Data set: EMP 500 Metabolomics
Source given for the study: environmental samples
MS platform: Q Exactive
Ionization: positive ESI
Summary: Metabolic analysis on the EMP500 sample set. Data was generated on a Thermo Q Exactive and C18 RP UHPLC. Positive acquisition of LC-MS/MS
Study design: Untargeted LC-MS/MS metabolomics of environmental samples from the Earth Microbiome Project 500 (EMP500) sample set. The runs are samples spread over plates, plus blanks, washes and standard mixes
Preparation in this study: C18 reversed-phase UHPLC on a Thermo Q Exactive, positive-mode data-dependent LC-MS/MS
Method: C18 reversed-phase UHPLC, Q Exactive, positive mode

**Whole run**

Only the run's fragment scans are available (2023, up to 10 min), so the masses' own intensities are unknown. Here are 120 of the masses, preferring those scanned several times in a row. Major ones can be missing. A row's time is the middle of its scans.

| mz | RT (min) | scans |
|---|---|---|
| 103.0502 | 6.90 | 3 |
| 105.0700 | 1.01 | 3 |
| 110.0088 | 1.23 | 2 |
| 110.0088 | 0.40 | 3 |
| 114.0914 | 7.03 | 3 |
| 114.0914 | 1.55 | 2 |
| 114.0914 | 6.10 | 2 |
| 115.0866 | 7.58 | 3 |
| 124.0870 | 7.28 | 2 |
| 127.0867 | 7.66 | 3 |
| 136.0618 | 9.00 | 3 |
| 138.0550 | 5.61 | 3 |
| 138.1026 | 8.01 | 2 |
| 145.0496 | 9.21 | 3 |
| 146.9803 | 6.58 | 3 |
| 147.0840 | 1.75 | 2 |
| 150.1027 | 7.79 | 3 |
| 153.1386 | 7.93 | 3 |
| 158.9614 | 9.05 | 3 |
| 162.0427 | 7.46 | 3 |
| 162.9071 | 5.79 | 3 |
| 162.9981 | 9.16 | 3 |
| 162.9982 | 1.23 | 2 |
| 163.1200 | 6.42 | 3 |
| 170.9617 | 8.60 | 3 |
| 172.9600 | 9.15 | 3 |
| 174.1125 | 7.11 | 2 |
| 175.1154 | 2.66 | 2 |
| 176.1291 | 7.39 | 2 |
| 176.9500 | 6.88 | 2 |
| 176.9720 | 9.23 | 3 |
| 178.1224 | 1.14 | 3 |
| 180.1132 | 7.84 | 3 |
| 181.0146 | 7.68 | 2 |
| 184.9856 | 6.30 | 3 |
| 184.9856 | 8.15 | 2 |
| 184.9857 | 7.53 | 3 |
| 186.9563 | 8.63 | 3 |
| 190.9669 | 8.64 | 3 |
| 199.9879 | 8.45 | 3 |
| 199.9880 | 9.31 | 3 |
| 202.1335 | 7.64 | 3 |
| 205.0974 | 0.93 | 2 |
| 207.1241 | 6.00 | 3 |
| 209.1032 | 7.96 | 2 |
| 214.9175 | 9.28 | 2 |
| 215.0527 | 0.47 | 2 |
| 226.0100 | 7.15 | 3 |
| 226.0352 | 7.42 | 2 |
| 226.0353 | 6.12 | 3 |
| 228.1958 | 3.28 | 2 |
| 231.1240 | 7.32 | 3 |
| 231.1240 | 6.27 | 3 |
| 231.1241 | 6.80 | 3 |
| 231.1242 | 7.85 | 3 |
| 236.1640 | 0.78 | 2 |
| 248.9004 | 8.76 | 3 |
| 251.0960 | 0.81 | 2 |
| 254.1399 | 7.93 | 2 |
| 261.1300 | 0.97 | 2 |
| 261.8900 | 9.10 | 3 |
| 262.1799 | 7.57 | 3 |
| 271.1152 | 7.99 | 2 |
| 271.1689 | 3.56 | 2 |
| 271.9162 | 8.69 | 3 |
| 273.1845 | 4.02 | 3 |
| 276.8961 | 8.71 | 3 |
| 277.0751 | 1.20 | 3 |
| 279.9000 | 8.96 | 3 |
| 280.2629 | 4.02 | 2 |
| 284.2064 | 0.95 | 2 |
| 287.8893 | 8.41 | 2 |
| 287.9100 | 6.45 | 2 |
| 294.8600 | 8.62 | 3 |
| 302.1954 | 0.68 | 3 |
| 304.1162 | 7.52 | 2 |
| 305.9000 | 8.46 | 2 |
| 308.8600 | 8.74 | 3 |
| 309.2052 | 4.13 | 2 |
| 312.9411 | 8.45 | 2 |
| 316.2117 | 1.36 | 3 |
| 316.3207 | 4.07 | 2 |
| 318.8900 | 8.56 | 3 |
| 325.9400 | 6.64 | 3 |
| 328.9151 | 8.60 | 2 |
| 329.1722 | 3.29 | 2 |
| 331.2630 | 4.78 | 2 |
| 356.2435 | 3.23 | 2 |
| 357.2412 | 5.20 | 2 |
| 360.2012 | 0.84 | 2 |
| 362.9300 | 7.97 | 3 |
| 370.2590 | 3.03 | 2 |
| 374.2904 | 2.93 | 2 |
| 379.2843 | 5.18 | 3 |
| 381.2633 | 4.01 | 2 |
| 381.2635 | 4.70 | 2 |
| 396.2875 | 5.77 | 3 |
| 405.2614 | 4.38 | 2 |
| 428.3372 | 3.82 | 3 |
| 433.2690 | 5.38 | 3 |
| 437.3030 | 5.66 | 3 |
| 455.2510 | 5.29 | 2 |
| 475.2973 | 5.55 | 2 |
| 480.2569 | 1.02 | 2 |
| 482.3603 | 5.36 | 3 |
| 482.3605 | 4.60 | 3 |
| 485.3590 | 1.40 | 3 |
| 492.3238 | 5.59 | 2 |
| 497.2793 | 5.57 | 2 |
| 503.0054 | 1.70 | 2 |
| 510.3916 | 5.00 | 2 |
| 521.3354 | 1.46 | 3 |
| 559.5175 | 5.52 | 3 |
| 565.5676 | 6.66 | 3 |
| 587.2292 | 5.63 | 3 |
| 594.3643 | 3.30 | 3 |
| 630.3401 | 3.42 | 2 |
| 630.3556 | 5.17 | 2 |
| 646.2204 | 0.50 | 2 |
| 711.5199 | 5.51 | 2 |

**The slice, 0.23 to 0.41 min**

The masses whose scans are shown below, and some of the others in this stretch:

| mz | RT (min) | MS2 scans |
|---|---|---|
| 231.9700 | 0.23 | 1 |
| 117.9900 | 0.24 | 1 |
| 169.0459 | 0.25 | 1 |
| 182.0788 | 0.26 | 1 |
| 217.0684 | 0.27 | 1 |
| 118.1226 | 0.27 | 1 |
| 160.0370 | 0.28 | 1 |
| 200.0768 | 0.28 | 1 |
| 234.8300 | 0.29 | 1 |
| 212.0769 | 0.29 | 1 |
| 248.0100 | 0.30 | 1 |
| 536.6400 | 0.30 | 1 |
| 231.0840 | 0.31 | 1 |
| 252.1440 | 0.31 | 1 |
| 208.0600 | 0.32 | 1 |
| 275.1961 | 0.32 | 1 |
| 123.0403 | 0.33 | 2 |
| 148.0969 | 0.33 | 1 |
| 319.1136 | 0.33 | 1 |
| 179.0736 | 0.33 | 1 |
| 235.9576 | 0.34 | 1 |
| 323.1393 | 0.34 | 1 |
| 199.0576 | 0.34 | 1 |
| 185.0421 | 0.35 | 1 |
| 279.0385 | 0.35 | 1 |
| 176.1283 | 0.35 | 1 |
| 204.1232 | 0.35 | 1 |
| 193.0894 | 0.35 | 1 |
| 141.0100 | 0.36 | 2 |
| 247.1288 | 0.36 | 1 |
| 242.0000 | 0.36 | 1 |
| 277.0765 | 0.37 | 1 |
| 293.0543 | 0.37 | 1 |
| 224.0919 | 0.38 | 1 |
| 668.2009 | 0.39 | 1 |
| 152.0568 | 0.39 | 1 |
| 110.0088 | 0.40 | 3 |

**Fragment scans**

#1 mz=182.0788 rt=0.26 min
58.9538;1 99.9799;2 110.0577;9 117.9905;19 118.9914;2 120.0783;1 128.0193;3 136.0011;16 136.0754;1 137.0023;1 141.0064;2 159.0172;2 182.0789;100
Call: Ion C7H13NNaO3+, likely [M+Na]+ of C7H13NO3; structure open.

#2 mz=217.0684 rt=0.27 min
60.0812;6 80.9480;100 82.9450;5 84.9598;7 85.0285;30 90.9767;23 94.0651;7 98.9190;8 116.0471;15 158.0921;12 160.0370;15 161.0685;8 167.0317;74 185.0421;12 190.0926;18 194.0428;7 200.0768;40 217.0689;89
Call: Ion C7H14NaO6+, likely [M+Na]+ of C7H14O6; structure open.

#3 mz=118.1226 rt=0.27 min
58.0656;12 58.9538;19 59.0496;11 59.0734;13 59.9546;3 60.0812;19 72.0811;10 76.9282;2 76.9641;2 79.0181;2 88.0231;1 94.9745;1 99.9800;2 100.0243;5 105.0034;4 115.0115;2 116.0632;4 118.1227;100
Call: Composition C6H16NO+; not identified further. Confidence 1.00.
Structure candidates for C6H16NO [M]+, most likely first:
2-methylcholine, CC(O)C[N+](C)(C)C, p=0.22
3-hydroxypropyl(trimethyl)azanium, C[N+](C)(C)CCCO, p=0.17
none of these, p=0.61
Annotated peaks:
m/z 118.1227 C6H16NO+ (precursor)
m/z 72.0811 C4H10N+ (C2H6O lost)
m/z 60.0812 C3H10N+ (C3H6O lost)
m/z 59.0496 C3H7O+ (C3H9N lost)
m/z 58.0656 C3H8N+ (C3H8O lost)

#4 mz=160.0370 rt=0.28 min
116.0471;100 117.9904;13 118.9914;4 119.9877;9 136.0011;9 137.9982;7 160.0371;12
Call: Ion C7H7NNaO2+, likely [M+Na]+ of C7H7NO2; structure open. Another ion of the same compound would help confirm this. Confidence 0.74.
Annotated peaks:
m/z 160.0371 C7H7NNaO2+ (precursor)
m/z 117.9904 C4HNNaO2+ (C3H6 lost)
m/z 116.0471 C6H7NNa+ (CO2 lost)

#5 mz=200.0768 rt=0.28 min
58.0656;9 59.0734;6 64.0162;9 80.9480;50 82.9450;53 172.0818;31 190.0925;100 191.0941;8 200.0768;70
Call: Neutral losses: CO to 172.0818.

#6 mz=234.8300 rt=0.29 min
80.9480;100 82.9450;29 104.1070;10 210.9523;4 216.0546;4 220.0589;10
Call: Reads as inorganic or metal-containing ion. Confidence 0.80.

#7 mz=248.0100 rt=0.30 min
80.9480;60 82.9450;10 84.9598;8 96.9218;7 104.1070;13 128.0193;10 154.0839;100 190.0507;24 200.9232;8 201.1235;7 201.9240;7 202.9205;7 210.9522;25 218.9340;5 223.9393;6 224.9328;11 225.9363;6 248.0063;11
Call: Unknown.

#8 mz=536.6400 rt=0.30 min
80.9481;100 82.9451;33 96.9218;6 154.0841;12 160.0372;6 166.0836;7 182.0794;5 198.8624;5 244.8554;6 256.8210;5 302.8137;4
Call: Reads as inorganic or metal-containing ion. Confidence 0.80.

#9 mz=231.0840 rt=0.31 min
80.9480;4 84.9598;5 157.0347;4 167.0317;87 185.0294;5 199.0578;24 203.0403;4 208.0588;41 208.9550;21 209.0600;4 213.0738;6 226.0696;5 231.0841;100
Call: Ion C8H16NaO6+, likely [M+Na]+ of C8H16O6; structure open. This scan alone may not settle the call. Confidence 0.72.
Structure candidates for C8H16O6 [M+Na]+, most likely first:
Eleutheroside C, CCOC1OC(CO)C(O)C(O)C1O, p=0.28
Ethyl alpha-fructofuranoside, CCOC1(CO)OC(CO)C(O)C1O, p=0.07
none of these, p=0.65
Annotated peaks:
m/z 231.0841 C8H16NaO6+ (precursor)
m/z 213.0738 C8H14NaO5+ (H2O lost)
m/z 199.0578 C7H12NaO5+ (CH4O lost)

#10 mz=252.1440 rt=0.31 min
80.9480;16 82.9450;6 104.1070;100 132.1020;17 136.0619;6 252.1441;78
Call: Ion C10H22NO6+, likely [M]+ of C10H22NO6; structure open. Confidence 0.78.
Structure candidates for C10H22NO6 [M]+, most likely first:
C[N+](C)(C)CCOC(=O)C(O)C(O)C(O)CO (in silico), p=0.20
none of these, p=0.80
Annotated peaks:
m/z 252.1441 C10H22NO6+ (precursor)
m/z 132.1020 C6H14NO2+
m/z 104.1070 C5H14NO+

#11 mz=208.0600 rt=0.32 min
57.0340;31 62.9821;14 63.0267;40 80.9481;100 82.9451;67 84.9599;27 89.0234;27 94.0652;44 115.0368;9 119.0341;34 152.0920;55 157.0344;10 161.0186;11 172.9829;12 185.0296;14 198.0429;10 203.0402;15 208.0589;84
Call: Small ions: 94.0652 C6H8N+, 89.0234 C3H5O3+, 57.0340 C3H5O+.

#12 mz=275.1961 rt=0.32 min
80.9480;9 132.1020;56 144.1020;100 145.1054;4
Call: Tentative composition C13H27N2O4+. Confidence 0.55. Likely class: Carboxylic acids and derivatives.
Annotated peaks:
m/z 144.1020 C7H14NO2+
m/z 132.1020 C6H14NO2+

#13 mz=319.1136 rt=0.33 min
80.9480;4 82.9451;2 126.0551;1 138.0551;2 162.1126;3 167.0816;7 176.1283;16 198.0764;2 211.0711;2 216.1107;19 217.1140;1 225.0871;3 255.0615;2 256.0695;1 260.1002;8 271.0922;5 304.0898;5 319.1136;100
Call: Ion C12H19N2O8+, likely [M+H]+ of C12H18N2O8; structure open. Confidence 0.83. Likely class: Carboxylic acids and derivatives.
Structure candidates for C12H18N2O8 [M+H]+, most likely first:
COC1=C(NC(O)C(=O)O)CC(O)(CO)CC1=NCC(=O)O, p=0.31
none of these, p=0.69
Annotated peaks:
m/z 319.1136 C12H19N2O8+ (precursor)
m/z 304.0898 C11H16N2O8+•
m/z 271.0922 C11H15N2O6+ (CH4O2 lost)
m/z 260.1002 C10H16N2O6+•
m/z 255.0615 C10H11N2O6+
m/z 225.0871 C10H13N2O4+ (C2H6O4 lost)
m/z 211.0711 C9H11N2O4+
m/z 198.0764 C9H12NO4+
m/z 167.0816 C8H11N2O2+
m/z 162.1126 C7H16NO3+
m/z 138.0551 C7H8NO2+
m/z 126.0551 C6H8NO2+

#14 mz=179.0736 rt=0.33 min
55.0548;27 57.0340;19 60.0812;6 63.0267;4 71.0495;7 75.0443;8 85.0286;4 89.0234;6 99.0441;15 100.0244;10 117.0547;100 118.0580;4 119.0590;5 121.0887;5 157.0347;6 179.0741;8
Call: [M+H]+ of C7H14O3S; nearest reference C[S+](C)CCC(O)CC(=O)[O-], or a close isomer.
Annotated peaks:
m/z 179.0741 C7H15O3S+ (precursor)
m/z 117.0547 C5H9O3+ (C2H6S lost)
m/z 99.0441 C5H7O2+
m/z 89.0234 C3H5O3+ (C4H10S lost)
m/z 75.0443 C3H7O2+
m/z 71.0495 C4H7O+
m/z 63.0267 C2H7S+
m/z 57.0340 C3H5O+
m/z 55.0548 C4H7+

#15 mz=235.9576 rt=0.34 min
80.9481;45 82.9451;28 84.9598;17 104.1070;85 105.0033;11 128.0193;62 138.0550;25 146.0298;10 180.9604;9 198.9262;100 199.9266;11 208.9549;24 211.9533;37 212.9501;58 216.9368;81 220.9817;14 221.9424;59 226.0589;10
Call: Reads as inorganic or metal-containing ion. Confidence 0.80.

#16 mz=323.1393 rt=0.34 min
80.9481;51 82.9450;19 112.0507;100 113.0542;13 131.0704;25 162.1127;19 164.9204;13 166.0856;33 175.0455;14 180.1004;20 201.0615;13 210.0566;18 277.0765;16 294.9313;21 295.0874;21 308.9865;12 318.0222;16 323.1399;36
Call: Small ions: 162.1127 C7H16NO3+, 131.0704 C6H11O3+.

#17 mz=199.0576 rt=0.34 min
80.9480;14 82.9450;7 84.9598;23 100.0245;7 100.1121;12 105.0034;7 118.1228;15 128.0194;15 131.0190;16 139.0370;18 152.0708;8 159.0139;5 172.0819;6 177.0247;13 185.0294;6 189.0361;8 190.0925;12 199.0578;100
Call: Neutral losses: C2H4O2 to 139.0370.

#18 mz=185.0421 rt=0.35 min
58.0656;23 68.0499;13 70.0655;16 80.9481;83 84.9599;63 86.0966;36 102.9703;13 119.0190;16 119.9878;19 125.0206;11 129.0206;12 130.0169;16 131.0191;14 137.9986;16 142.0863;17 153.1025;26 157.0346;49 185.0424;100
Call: Neutral losses: C2H4O2 to 125.0206.

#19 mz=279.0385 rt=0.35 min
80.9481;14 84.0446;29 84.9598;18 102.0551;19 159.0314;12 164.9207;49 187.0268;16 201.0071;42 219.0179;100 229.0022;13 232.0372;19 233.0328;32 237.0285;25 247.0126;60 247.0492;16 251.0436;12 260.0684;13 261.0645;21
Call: Neutral losses: CH4O to 247.0126, C2H2O to 237.0285, CH2O2 to 233.0328, C2H4O2 to 219.0179. Small ions: 102.0551 C4H8NO2+, 84.0446 C4H6NO+.

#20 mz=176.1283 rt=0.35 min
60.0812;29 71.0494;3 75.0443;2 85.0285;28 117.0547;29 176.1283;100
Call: Composition C8H18NO3+; not identified further. Confidence 1.00.
Annotated peaks:
m/z 176.1283 C8H18NO3+ (precursor)
m/z 117.0547 C5H9O3+ (C3H9N lost)
m/z 85.0285 C4H5O2+
m/z 75.0443 C3H7O2+
m/z 71.0494 C4H7O+
m/z 60.0812 C3H10N+

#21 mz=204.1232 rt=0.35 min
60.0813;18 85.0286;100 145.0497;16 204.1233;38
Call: Composition C9H18NO4+; not identified further. Confidence 1.00. Likely class: Carboxylic acids and derivatives.
Annotated peaks:
m/z 204.1233 C9H18NO4+ (precursor)
m/z 145.0497 C6H9O4+ (C3H9N lost)
m/z 85.0286 C4H5O2+
m/z 60.0813 C3H10N+

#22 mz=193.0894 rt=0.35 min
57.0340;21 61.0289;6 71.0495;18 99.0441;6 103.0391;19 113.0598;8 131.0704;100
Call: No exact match. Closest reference: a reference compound, C[S+](C)CCC(O)CC(=O)[O-] ([M+H]+ 179.0736), shifted by +14.0157 (+CH2). So [M+H]+ of C8H16O3S. Likely change: one more CH2 (methylated form or homolog). Treat the relationship as a lead only.
Annotated peaks:
m/z 131.0704 C6H11O3+ (C2H6S lost)
m/z 113.0598 C6H9O2+
m/z 103.0391 C4H7O3+ (C4H10S lost)
m/z 99.0441 C5H7O2+
m/z 71.0495 C4H7O+
m/z 61.0289 C2H5O2+
m/z 57.0340 C3H5O+

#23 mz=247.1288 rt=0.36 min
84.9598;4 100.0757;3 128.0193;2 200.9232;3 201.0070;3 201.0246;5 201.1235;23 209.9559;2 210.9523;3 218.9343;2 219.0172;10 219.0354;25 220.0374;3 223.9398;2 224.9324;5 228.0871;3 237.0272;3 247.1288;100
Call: Composition C10H19N2O5+; not identified further. This scan alone may not settle the call.

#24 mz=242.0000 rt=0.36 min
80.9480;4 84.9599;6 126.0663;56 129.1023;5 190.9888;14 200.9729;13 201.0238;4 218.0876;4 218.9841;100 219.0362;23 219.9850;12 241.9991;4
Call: Reads as inorganic or metal-containing ion. This scan alone may not settle the call. Confidence 0.78.

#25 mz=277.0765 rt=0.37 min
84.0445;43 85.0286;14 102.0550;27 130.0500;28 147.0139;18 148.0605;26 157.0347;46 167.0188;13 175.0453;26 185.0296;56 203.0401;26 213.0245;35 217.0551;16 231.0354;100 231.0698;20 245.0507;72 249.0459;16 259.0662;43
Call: Candidate ion formulas, none certain: C10H18N2O3PS+ 0.14. Neutral losses: H2O to 259.0662, CH4O to 245.0507, C2H6O to 231.0354, C2H4O2 to 217.0551. Small ions: 84.0445 C4H6NO+.

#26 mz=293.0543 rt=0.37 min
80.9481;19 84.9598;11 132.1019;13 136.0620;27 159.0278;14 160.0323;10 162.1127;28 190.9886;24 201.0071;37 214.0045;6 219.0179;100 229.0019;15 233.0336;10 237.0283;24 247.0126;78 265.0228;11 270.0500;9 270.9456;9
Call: Neutral losses: C2H4 to 265.0228, C2H6O to 247.0126.

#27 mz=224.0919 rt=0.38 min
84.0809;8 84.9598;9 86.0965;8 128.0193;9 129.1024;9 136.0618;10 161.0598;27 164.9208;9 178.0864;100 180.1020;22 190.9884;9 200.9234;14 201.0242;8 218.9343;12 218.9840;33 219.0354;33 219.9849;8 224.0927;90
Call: Composition C11H14NO4+; not identified further. Confidence 0.97.
Structure candidates for C11H13NO4 [M+H]+, most likely first:
CC1(C(=O)O)NCCc2cc(O)c(O)cc21, p=0.10
none of these, p=0.90
Annotated peaks:
m/z 224.0927 C11H14NO4+ (precursor)
m/z 180.1020 C10H14NO2+ (CO2 lost)
m/z 178.0864 C10H12NO2+ (CH2O2 lost)
m/z 161.0598 C10H9O2+ (CH5NO2 lost)
m/z 84.0809 C5H10N+

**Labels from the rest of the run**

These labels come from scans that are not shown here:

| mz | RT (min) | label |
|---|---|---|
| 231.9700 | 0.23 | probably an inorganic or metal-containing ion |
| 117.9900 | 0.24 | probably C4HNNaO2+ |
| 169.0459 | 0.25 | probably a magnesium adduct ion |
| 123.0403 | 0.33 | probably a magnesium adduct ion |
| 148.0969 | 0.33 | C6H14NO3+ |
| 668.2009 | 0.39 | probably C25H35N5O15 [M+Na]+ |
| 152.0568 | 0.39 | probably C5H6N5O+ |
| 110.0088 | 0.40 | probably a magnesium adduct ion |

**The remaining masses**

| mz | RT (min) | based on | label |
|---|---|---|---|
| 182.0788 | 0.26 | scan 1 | probably C7H13NO3 [M+Na]+ |
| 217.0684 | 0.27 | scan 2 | probably C7H14O6 [M+Na]+ |
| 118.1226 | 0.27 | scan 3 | C6H16NO+ |
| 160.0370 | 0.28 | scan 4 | probably C7H7NO2 [M+Na]+ |
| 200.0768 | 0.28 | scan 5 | unknown |
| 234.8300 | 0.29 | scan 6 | probably an inorganic or metal-containing ion |
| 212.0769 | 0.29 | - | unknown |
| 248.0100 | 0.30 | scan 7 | unknown |
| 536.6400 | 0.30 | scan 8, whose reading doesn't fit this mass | unknown |
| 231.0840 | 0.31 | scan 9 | probably C8H16O6 [M+Na]+ |
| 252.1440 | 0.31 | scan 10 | probably C10H22NO6 [M]+ |
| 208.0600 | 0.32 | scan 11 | unknown |
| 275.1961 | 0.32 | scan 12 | tentatively C13H27N2O4+ |
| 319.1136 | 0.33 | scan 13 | probably C12H18N2O8 [M+H]+ |
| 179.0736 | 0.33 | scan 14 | tentatively C[S+](C)CCC(O)CC(=O)[O-] or an isomer, C7H14O3S [M+H]+ |
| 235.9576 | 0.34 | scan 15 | probably an inorganic or metal-containing ion |
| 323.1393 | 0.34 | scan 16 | unknown |
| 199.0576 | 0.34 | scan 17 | unknown |
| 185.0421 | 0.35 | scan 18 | unknown |
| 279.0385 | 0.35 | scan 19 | unknown |
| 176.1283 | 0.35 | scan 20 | C8H18NO3+ |
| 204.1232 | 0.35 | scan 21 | C9H18NO4+ |
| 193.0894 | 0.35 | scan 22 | probably C8H16O3S [M+H]+ |
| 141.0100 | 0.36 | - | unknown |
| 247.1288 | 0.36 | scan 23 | probably C10H19N2O5+ |
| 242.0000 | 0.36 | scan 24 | probably an inorganic or metal-containing ion |
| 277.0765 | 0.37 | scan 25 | unknown |
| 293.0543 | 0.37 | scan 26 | unknown |
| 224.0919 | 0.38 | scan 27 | C11H14NO4+ |